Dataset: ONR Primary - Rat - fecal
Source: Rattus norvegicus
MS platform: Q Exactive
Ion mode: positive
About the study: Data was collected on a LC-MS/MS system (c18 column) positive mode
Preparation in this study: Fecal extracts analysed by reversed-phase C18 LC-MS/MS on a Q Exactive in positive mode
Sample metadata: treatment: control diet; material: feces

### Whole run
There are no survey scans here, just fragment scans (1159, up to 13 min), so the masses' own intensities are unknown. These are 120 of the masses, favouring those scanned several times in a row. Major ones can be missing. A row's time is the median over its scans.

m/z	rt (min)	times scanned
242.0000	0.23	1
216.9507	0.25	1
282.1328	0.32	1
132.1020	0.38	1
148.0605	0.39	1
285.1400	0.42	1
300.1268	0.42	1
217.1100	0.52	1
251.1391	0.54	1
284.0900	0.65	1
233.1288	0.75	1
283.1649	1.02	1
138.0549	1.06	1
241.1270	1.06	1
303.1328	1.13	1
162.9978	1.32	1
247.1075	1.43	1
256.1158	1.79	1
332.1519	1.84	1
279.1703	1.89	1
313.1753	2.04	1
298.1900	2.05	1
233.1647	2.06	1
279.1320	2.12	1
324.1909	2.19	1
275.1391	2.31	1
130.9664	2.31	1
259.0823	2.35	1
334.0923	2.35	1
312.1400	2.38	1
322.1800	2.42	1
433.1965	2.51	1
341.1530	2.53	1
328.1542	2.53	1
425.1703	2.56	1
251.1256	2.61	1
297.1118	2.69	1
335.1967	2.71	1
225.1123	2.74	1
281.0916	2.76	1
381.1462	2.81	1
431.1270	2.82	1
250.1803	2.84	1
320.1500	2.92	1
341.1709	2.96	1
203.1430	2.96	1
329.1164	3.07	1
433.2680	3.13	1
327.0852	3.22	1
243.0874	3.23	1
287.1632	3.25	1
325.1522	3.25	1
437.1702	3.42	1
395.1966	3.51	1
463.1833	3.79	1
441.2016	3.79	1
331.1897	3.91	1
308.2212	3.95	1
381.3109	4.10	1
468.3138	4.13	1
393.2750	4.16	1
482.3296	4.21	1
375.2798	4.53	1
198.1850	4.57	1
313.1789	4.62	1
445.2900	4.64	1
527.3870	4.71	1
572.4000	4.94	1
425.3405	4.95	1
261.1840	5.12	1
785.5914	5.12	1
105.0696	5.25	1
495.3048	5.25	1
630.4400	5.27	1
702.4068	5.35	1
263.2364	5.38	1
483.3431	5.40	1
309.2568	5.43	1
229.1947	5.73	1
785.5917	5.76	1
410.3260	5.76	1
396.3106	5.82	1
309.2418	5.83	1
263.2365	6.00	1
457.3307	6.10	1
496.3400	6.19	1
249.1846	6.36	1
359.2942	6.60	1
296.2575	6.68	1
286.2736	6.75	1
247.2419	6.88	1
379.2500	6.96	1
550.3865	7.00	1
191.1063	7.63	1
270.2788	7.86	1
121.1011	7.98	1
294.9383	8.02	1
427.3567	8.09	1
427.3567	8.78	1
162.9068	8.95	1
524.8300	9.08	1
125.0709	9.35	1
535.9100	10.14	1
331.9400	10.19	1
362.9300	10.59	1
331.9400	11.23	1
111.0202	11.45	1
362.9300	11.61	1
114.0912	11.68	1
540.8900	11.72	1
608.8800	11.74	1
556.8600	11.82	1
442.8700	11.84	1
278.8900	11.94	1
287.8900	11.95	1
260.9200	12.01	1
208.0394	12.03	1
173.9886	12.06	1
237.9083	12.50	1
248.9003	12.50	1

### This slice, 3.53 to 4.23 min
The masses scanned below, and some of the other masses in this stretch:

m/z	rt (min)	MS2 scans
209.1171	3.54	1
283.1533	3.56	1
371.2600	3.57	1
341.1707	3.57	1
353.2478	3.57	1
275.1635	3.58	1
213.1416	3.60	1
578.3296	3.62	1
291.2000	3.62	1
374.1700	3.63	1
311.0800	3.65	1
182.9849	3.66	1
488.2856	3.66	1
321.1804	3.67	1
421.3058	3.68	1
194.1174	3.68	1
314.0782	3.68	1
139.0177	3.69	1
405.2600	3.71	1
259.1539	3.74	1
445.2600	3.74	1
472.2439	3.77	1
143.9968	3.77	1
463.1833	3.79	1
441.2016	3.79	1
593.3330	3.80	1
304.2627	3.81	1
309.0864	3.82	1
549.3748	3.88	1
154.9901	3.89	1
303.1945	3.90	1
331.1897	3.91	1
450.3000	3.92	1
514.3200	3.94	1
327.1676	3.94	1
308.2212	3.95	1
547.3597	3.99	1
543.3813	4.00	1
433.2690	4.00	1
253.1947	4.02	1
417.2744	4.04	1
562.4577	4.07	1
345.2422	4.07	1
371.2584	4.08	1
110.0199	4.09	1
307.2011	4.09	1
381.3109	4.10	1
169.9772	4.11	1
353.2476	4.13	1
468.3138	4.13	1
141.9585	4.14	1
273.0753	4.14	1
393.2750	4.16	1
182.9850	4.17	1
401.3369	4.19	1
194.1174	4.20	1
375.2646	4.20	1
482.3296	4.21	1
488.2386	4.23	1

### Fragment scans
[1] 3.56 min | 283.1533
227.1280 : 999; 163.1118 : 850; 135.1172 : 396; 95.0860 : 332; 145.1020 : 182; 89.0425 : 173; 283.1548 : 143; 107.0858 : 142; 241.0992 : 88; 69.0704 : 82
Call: Likely formula C15H22O5 ([M+H]+, ion C15H23O5+). This scan alone may not settle the call.
Annotated peaks: 283.1548 precursor | 227.1280 C12H19O4+ (loss of C3H4O) | 163.1118 C11H15O+ | 145.1020 C11H13+ | 135.1172 C10H15+ | 107.0858 C8H11+ | 95.0860 C7H11+ | 69.0704 C5H9+

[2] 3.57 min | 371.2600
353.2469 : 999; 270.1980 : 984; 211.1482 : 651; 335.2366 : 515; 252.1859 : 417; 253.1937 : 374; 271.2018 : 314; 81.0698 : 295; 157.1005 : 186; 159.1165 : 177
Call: Likely formula C24H38O5 ([M+H-2H2O]+, ion C24H35O3+). Likely class: Steroids and steroid derivatives.
Annotated peaks: 353.2469 C24H33O2+ (loss of H2O) | 335.2366 C24H31O+ (loss of 2 H2O) | 270.1980 C19H26O+• | 211.1482 C16H19+ | 159.1165 C12H15+ | 157.1005 C12H13+ | 81.0698 C6H9+

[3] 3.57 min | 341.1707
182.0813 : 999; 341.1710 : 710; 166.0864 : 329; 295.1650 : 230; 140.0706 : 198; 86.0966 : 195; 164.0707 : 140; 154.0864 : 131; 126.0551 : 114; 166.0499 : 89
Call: Ion formula C16H25N2O6+; adduct and structure open. Likely class: Carboxylic acids and derivatives.
Annotated peaks: 341.1710 precursor | 295.1650 C15H23N2O4+ (loss of CH2O2) | 182.0813 C9H12NO3+ | 166.0864 C9H12NO2+ | 166.0499 C8H8NO3+ | 164.0707 C9H10NO2+ | 154.0864 C8H12NO2+ | 140.0706 C7H10NO2+ | 126.0551 C6H8NO2+ | 86.0966 C5H12N+

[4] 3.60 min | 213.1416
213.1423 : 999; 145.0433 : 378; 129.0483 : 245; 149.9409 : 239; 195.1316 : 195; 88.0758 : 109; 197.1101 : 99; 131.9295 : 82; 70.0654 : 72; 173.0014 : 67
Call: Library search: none. No confident formula. Mass differences fit H2O to 195.1316. Low-mass fragments fit 70.0654 C4H8N+.

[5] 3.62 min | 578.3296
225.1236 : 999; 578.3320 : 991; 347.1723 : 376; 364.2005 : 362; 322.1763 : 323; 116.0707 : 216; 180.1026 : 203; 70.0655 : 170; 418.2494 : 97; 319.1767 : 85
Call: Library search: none. No confident formula. Low-mass fragments fit 116.0707 C5H10NO2+, 70.0655 C4H8N+.

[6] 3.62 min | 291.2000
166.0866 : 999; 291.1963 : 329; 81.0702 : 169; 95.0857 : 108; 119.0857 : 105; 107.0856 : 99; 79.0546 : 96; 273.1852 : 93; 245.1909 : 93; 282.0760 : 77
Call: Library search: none. No confident formula. Low-mass fragments fit 81.0702 C6H9+, 79.0546 C6H7+.

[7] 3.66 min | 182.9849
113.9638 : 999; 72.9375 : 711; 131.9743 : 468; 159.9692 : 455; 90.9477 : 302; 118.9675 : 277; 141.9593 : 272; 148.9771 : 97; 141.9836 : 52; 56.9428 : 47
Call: Likely inorganic or metal-containing ion.

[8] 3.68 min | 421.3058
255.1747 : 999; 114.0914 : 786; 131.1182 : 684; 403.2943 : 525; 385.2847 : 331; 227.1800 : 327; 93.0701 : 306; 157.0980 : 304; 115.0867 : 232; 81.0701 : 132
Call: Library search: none. Formula candidates: C24H41N2O4+ 0.91. If right, neutral C24H40N2O4, [M+H]+. Under C24H41N2O4+: assigned ions: 403.2943 C24H39N2O3+, 385.2847 C24H37N2O2+, 227.1800 C17H23+, 157.0980 C7H13N2O2+, 131.1182 C6H15N2O+, 115.0867 C5H11N2O+, 114.0914 C6H12NO+, 93.0701 C7H9+, 81.0701 C6H9+. Mass differences fit 2 H2O to 385.2847.

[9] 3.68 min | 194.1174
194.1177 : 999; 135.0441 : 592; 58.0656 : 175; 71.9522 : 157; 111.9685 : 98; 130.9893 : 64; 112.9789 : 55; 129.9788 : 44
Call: Likely formula C11H16NO2 ([M]+, ion C11H16NO2+).
Annotated peaks: 194.1177 precursor | 135.0441 C8H7O2+ (loss of C3H9N) | 58.0656 C3H8N+
Structure candidates for C11H16NO2 [M]+, most likely first: (4-carboxyphenyl)methyl-trimethylazanium, C[N+](C)(C)Cc1ccc(C(=O)O)cc1, p=0.48 | (3-carboxyphenyl)methyl-trimethylazanium, C[N+](C)(C)Cc1cccc(C(=O)O)c1, p=0.03 | none of these, p=0.49

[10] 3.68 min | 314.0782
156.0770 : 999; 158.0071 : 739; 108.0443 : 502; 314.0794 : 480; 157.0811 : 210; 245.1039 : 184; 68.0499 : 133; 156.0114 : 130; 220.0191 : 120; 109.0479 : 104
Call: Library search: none. No confident formula. Low-mass fragments fit 68.0499 C4H6N+.

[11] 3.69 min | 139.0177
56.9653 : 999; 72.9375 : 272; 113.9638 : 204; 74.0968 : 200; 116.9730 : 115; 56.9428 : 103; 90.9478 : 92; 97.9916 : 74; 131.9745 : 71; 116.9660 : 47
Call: Likely inorganic or metal-containing ion.

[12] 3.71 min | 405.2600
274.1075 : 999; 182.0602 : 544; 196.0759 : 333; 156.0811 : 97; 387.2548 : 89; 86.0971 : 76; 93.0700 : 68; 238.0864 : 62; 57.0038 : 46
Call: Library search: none. No confident formula. Low-mass fragments fit 156.0811 C11H10N+, 93.0700 C7H9+, 86.0971 C5H12N+.

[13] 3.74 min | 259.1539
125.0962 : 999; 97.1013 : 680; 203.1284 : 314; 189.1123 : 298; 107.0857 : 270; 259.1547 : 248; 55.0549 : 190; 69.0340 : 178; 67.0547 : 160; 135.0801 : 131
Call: Likely formula C13H22O5 ([M+H]+, ion C13H23O5+). Likely class: Fatty Acyls.
Annotated peaks: 259.1547 precursor | 203.1284 C10H19O4+ (loss of C3H4O) | 189.1123 C9H17O4+ (loss of C4H6O) | 135.0801 C9H11O+ | 125.0962 C8H13O+ | 107.0857 C8H11+ | 97.1013 C7H13+ | 69.0340 C4H5O+ | 67.0547 C5H7+ | 55.0549 C4H7+
Structure candidates for C13H22O5 [M+H]+, most likely first: COC(=O)CCCCCCCC(=O)OCC1CO1 (in silico), p=0.05 | 9-[(3-methyloxiran-2-yl)methoxy]-9-oxononanoic acid, CC1OC1COC(=O)CCCCCCCC(=O)O, p=0.04 | 10-(oxiran-2-ylmethoxy)-10-oxodecanoic acid, O=C(O)CCCCCCCCC(=O)OCC1CO1, p=0.03 | none of these, p=0.88

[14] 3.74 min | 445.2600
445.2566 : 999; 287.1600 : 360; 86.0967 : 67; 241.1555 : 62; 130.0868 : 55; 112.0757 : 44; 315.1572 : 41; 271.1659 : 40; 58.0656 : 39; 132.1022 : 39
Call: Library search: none. No confident formula. Low-mass fragments fit 132.1022 C6H14NO2+, 130.0868 C6H12NO2+, 86.0967 C5H12N+, 58.0656 C3H8N+.

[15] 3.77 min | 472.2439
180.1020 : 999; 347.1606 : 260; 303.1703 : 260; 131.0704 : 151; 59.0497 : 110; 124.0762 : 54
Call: Ion formula probably C25H34N3O6+. This scan alone may not settle the call.
Annotated peaks: 347.1606 C18H23N2O5+ | 303.1703 C17H23N2O3+ | 180.1020 C10H14NO2+ | 131.0704 C6H11O3+ | 124.0762 C7H10NO+ | 59.0497 C3H7O+

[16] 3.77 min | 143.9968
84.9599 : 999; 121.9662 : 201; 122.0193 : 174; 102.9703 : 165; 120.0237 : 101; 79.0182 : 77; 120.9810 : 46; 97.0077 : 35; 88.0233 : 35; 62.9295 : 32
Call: Likely inorganic or metal-containing ion.

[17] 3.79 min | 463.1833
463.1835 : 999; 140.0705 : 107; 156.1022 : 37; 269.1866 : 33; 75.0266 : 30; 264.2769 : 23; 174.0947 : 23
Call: Likely Diferuloyl putrescine, COc1cc(C=CC(=O)NCCCCNC(=O)C=Cc2ccc(O)c(OC)c2)ccc1O (C24H28N2O6, [M+Na]+). Likely class: Cinnamic acids and derivatives. This ion alone may not settle the call.
Annotated peaks: 463.1835 precursor | 156.1022 C8H14NO2+ | 140.0705 C7H10NO2+

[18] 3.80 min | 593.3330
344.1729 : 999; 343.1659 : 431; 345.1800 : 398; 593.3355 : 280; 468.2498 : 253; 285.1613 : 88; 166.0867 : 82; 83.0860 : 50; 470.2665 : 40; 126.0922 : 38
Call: Likely formula C33H44N4O6 ([M+H]+, ion C33H45N4O6+). Likely class: Tetrapyrroles and derivatives.
Annotated peaks: 593.3355 precursor | 468.2498 C26H34N3O5+ | 345.1800 C19H25N2O4+ | 344.1729 C19H24N2O4+• | 343.1659 C19H23N2O4+ | 285.1613 C17H21N2O2+ | 166.0867 C9H12NO2+ | 83.0860 C6H11+
Structure candidates for C33H44N4O6 [M+H]+, most likely first: CCC1=C(C)C(Cc2[nH]c(C=C3N=C(CC4NC(=O)C(C)C4CC)C(C)=C3CCC(=O)O)c(CCC(=O)O)c2C)NC1=O (in silico), p=0.16 | none of these, p=0.84

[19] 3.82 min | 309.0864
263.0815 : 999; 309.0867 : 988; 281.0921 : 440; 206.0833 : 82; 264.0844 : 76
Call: Likely Flazin, O=C(O)c1cc2c([nH]c3ccccc32)c(-c2ccc(CO)o2)n1 (C17H12N2O4, [M+H]+).
Annotated peaks: 309.0867 precursor | 281.0921 C16H13N2O3+ (loss of CO) | 263.0815 C16H11N2O2+ (loss of CH2O2)
Structure candidates for C17H12N2O4 [M+H]+, most likely first: Flazin, O=C(O)c1cc2c([nH]c3ccccc32)c(-c2ccc(CO)o2)n1, p=0.75 | none of these, p=0.25

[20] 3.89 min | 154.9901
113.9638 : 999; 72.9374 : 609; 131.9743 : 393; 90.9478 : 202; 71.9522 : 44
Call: Likely inorganic or metal-containing ion.

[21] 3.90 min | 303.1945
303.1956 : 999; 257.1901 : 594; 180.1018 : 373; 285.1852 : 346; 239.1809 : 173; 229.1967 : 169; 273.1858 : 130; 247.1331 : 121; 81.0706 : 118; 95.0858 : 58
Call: Likely formula C19H26O3 ([M+H]+, ion C19H27O3+).
Annotated peaks: 303.1956 precursor | 285.1852 C19H25O2+ (loss of H2O) | 273.1858 C18H25O2+ (loss of CH2O) | 257.1901 C18H25O+ (loss of CH2O2) | 247.1331 C15H19O3+ (loss of C4H8) | 239.1809 C18H23+ (loss of CH2O2 + H2O) | 95.0858 C7H11+ | 81.0706 C6H9+

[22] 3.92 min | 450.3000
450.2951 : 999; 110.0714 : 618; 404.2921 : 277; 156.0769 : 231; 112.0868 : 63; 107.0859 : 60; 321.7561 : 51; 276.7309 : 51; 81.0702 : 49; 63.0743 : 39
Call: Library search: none. No confident formula. Low-mass fragments fit 156.0769 C6H10N3O2+, 112.0868 C5H10N3+, 107.0859 C8H11+, 81.0702 C6H9+.

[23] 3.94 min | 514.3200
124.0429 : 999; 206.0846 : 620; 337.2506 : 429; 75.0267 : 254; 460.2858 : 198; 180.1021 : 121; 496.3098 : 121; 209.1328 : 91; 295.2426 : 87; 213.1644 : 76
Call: [M+H]+ of C27H47NO6S; a weak lead is CC(CCC(=O)NCCS(C)(=O)=O)C1CCC2C3C(O)CC4CC(O)CCC4(C)C3CC(O)C12C or something close to it. Likely class: Steroids and steroid derivatives.
Annotated peaks: 496.3098 C27H46NO5S+ (loss of H2O) | 213.1644 C16H21+ | 209.1328 C16H17+ | 206.0846 C8H16NO3S+ | 180.1021 C10H14NO2+ | 124.0429 C3H10NO2S+ | 75.0267 C3H7S+
Structure candidates for C27H47NO6S [M+H]+, most likely first: CC(CCC(=O)NCCS(C)(=O)=O)C1CCC2C3C(O)CC4CC(O)CCC4(C)C3CC(O)C12C, p=0.25 | CC(CCC(=O)NCCS(C)(=O)=O)C1CCC2C3C(O)C(O)C4CC(O)CCC4(C)C3CCC12C (in silico), p=0.06 | none of these, p=0.69

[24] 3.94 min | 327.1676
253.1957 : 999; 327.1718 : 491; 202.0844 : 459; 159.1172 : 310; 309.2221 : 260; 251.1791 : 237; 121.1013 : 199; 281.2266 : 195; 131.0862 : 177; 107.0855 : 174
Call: Ion formula probably C17H24N2NaO3+. This scan alone may not settle the call.

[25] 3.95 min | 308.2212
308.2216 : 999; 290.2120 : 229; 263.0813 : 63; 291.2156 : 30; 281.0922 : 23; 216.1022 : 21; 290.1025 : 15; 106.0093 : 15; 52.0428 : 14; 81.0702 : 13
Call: Ion formula C18H30NO3+; adduct and structure open. This scan alone may not settle the call.
Annotated peaks: 308.2216 precursor | 290.2120 C18H28NO2+ (loss of H2O) | 81.0702 C6H9+
Structure candidates for C18H29NO3 [M+H]+, most likely first: O=C(O)CC1(CN2CC3(CCCCC3)CC2=O)CCCCC1, p=0.17 | none of these, p=0.83

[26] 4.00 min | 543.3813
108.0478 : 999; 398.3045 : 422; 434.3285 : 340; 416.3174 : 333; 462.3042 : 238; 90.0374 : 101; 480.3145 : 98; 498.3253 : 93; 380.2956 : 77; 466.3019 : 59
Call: Ion formula probably C29H55N2O5S+.
Annotated peaks: 498.3253 C27H48NO5S+ (loss of C2H7N) | 480.3145 C27H46NO4S+ | 462.3042 C27H44NO3S+ | 398.3045 C26H40NO2+ | 380.2956 C26H38NO+ | 108.0478 C3H10NOS+ | 90.0374 C3H8NS+

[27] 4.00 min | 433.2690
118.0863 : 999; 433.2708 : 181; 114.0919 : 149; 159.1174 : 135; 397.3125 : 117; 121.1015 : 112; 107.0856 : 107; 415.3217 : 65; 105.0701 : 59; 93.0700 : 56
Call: Ion formula probably C27H38NaO3+. This ion alone may not settle the call. Some main peaks are unassigned, so the spectrum may be mixed.

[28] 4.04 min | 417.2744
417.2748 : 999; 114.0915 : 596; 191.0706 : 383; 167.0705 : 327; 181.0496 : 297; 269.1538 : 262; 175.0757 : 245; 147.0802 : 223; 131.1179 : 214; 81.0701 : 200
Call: Ion formula probably C24H37N2O4+.
Annotated peaks: 417.2748 precursor | 269.1538 C18H21O2+ | 191.0706 C11H11O3+ | 181.0496 C9H9O4+ | 175.0757 C11H11O2+ | 167.0705 C9H11O3+ | 147.0802 C10H11O+ | 131.1179 C6H15N2O+ | 114.0915 C6H12NO+ | 81.0701 C6H9+

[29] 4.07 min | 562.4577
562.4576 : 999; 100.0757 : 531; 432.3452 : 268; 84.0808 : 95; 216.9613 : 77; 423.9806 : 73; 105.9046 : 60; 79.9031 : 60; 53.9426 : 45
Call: Ion formula probably C33H60N3O4+.
Annotated peaks: 562.4576 precursor | 100.0757 C5H10NO+ | 84.0808 C5H10N+
Structure candidates for C33H59N3O4 [M+H]+, most likely first: CC(=O)NCCCCNCCCNC(=O)CCC(C)C1CCC2C3CCC4CC(O)CCC4(C)C3CC(O)C12C, p=0.17 | CC(=O)NCCCCNCCCNC(=O)CCC(C)C1CCC2C3CC(O)C4CC(O)CCC4(C)C3CCC12C, p=0.07 | N-acetyl-spermidine-CDCA, CC(=O)NCCCCNCCCNC(=O)CCC(C)C1CCC2C3C(O)CC4CC(O)CCC4(C)C3CCC12C, p=0.03 | none of these, p=0.73

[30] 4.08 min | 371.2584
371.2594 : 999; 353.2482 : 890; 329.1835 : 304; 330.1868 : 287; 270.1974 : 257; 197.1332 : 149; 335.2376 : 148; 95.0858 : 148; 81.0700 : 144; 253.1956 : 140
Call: Likely formula C24H38O5 ([M+H-2H2O]+, ion C24H35O3+). Likely class: Steroids and steroid derivatives.
Annotated peaks: 371.2594 precursor | 353.2482 C24H33O2+ (loss of H2O) | 335.2376 C24H31O+ (loss of 2 H2O) | 270.1974 C19H26O+• | 253.1956 C19H25+ | 197.1332 C15H17+ | 95.0858 C7H11+ | 81.0700 C6H9+
Structure candidates for C24H38O5 [M+H-2H2O]+, most likely first: CC(CCC(=O)O)C1CCC2C3C(=CC(O)C12C)C1(C)CCC(O)CC1CC3O, p=0.11 | CC(CCC(=O)O)C1CCC2C3C(=O)C(O)C4CC(O)CCC4(C)C3CCC12C, p=0.07 | none of these, p=0.82

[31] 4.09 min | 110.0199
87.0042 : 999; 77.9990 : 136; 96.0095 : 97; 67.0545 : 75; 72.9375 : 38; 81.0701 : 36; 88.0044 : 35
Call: Likely inorganic or metal-containing ion. This scan alone may not settle the call.

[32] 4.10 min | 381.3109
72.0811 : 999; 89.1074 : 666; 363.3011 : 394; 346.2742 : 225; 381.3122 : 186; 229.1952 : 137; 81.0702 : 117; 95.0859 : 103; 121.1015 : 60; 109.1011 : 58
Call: Likely formula C22H40N2O3 ([M+H]+, ion C22H41N2O3+).
Annotated peaks: 381.3122 precursor | 363.3011 C22H39N2O2+ (loss of H2O) | 346.2742 C22H36NO2+ (loss of H2O + NH3) | 121.1015 C9H13+ | 109.1011 C8H13+ | 95.0859 C7H11+ | 89.1074 C4H13N2+ | 81.0702 C6H9+ | 72.0811 C4H10N+
Structure candidates for C22H40N2O3 [M+H]+, most likely first: CCCCCC(O)C=CC1CCC(=O)C1CCCCC(=O)NCCCCN (in silico), p=0.11 | none of these, p=0.89

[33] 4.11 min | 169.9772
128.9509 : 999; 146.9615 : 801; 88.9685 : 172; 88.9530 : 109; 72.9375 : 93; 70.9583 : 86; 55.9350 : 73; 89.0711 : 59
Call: Likely inorganic or metal-containing ion.

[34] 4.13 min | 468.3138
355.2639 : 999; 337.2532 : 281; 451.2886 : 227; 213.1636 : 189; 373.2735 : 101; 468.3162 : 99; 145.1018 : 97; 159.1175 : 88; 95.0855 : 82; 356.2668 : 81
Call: Ion formula C26H46NO4S+; adduct and structure open. Likely class: Steroids and steroid derivatives.
Annotated peaks: 468.3162 precursor | 451.2886 C26H43O4S+ (loss of NH3) | 373.2735 C24H37O3+ | 355.2639 C24H35O2+ | 337.2532 C24H33O+ | 213.1636 C16H21+ | 159.1175 C12H15+ | 145.1018 C11H13+ | 95.0855 C7H11+

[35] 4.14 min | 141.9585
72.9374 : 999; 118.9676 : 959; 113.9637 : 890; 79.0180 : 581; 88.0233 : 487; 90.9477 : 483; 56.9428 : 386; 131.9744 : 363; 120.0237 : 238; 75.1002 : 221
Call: Likely inorganic or metal-containing ion.

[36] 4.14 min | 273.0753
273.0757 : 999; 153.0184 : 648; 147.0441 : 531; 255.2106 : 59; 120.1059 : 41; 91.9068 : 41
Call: [M+H]+ of C15H12O5; a weak lead is naringenin, O=C1CC(c2ccc(O)cc2)Oc2cc(O)cc(O)c21 or something close to it.
Annotated peaks: 273.0757 precursor | 153.0184 C7H5O4+ | 147.0441 C9H7O2+

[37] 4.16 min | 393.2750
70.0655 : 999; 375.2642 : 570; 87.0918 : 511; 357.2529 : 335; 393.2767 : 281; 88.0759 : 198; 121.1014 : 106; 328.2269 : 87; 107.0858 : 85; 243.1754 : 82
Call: Likely formula C22H36N2O4 ([M+H]+, ion C22H37N2O4+).
Annotated peaks: 393.2767 precursor | 375.2642 C22H35N2O3+ (loss of H2O) | 357.2529 C22H33N2O2+ (loss of 2 H2O) | 328.2269 C21H30NO2+ | 243.1754 C17H23O+ | 121.1014 C9H13+ | 107.0858 C8H11+ | 88.0759 C4H10NO+ | 87.0918 C4H11N2+ | 70.0655 C4H8N+

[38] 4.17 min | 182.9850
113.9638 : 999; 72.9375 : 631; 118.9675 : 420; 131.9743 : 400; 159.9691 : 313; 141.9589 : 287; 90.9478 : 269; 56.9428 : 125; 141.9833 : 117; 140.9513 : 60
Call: Likely inorganic or metal-containing ion.

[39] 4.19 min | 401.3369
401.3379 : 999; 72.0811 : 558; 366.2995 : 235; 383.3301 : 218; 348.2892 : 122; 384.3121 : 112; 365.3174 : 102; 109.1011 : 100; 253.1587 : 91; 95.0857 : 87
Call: Likely formula C22H44N2O4 ([M+H]+, ion C22H45N2O4+).
Annotated peaks: 401.3379 precursor | 384.3121 C22H42NO4+ (loss of NH3) | 366.2995 C22H40NO3+ (loss of H2O + NH3) | 365.3174 C22H41N2O2+ (loss of 2 H2O) | 348.2892 C22H38NO2+ (loss of 2 H2O + NH3) | 109.1011 C8H13+ | 95.0857 C7H11+ | 72.0811 C4H10N+

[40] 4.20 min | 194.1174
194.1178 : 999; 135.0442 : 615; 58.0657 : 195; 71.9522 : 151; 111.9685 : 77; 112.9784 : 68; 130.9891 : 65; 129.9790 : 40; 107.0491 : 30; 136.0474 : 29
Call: Likely formula C11H16NO2 ([M]+, ion C11H16NO2+).
Annotated peaks: 194.1178 precursor | 135.0442 C8H7O2+ (loss of C3H9N) | 107.0491 C7H7O+ (loss of C4H9NO) | 58.0657 C3H8N+
Structure candidates for C11H16NO2 [M]+, most likely first: (4-carboxyphenyl)methyl-trimethylazanium, C[N+](C)(C)Cc1ccc(C(=O)O)cc1, p=0.48 | (3-carboxyphenyl)methyl-trimethylazanium, C[N+](C)(C)Cc1cccc(C(=O)O)c1, p=0.03 | none of these, p=0.49

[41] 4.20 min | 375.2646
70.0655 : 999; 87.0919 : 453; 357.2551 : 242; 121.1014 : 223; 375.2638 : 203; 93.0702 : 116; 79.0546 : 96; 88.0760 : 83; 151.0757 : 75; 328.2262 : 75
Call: Appears at about the same time as scan 37, and the two masses fit one molecule, C22H36N2O4, as [M+H]+ there and [M+H-H2O]+ here. So this ion is probably C22H35N2O3+.
Annotated peaks: 375.2638 precursor | 357.2551 C22H33N2O2+ (loss of H2O) | 328.2262 C21H30NO2+ (loss of CH5NO) | 151.0757 C9H11O2+ | 121.1014 C9H13+ | 93.0702 C7H9+ | 88.0760 C4H10NO+ | 87.0919 C4H11N2+ | 79.0546 C6H7+ | 70.0655 C4H8N+

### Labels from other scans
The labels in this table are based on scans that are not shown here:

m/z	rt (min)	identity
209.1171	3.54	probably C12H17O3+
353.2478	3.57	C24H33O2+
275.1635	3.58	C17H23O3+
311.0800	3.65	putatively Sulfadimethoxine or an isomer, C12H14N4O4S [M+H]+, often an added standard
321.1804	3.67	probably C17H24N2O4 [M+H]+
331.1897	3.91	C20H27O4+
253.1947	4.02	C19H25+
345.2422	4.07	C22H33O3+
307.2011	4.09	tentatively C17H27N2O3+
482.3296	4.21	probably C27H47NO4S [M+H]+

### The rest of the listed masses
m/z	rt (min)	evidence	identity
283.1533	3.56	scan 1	probably C15H22O5 [M+H]+
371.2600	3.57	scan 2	probably C24H38O5 [M+H-2H2O]+
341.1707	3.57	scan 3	C16H25N2O6+
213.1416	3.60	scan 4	no label
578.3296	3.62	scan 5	no label
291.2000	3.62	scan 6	no label
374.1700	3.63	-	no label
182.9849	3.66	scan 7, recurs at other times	probably an inorganic or metal-containing ion (perhaps background, or a peak's tail)
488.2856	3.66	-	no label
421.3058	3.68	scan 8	no label
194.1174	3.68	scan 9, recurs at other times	probably C11H16NO2 [M]+ (perhaps background, or a peak's tail)
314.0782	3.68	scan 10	no label
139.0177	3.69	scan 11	probably an inorganic or metal-containing ion
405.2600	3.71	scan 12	no label
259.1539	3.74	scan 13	probably C13H22O5 [M+H]+
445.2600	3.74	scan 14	no label
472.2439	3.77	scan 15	tentatively C25H34N3O6+
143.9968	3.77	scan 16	probably an inorganic or metal-containing ion
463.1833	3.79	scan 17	likely Diferuloyl putrescine, C24H28N2O6 [M+Na]+
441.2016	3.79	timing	probably [M+H]+ of the molecule that gives 463.1833 (likely Diferuloyl putrescine)
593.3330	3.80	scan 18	probably C33H44N4O6 [M+H]+
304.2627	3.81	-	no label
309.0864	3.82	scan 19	likely Flazin, C17H12N2O4 [M+H]+
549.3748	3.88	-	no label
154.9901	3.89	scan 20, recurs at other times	probably an inorganic or metal-containing ion (perhaps background, or a peak's tail)
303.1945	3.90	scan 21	probably C19H26O3 [M+H]+
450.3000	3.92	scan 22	no label
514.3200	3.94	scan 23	tentatively CC(CCC(=O)NCCS(C)(=O)=O)C1CCC2C3C(O)CC4CC(O)CCC4(C)C3CC(O)C12C or an isomer, C27H47NO6S [M+H]+
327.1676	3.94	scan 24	tentatively C17H24N2NaO3+
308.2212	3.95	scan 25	probably C18H30NO3+
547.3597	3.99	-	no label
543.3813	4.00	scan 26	tentatively C29H55N2O5S+
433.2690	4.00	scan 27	tentatively C27H38NaO3+ (the spectrum may be mixed)
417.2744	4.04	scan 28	tentatively C24H37N2O4+
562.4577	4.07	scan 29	tentatively C33H60N3O4+
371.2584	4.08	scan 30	probably C24H38O5 [M+H-2H2O]+
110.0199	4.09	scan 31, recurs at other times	probably an inorganic or metal-containing ion (perhaps background, or a peak's tail)
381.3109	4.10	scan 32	probably C22H40N2O3 [M+H]+
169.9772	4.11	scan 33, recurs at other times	probably an inorganic or metal-containing ion (perhaps background, or a peak's tail)
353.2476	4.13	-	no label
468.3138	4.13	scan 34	C26H46NO4S+
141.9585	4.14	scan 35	probably an inorganic or metal-containing ion
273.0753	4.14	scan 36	tentatively naringenin or an isomer, C15H12O5 [M+H]+
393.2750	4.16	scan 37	probably C22H36N2O4 [M+H]+
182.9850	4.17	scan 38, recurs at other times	probably an inorganic or metal-containing ion (perhaps background, or a peak's tail)
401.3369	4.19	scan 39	probably C22H44N2O4 [M+H]+
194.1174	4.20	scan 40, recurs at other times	probably C11H16NO2 [M]+ (perhaps background, or a peak's tail)
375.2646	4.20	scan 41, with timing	probably [M+H-H2O]+ of the molecule that gives 393.2750 (C22H36N2O4)
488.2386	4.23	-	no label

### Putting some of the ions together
- At 3.79 min, 2 masses probably come from one molecule, likely Diferuloyl putrescine (C24H28N2O6): 463.1833 [M+Na]+ and 441.2016 [M+H]+.
- At 4.16 min, 2 masses probably come from one molecule, C22H36N2O4: 393.2750 [M+H]+ and 375.2646 [M+H-H2O]+.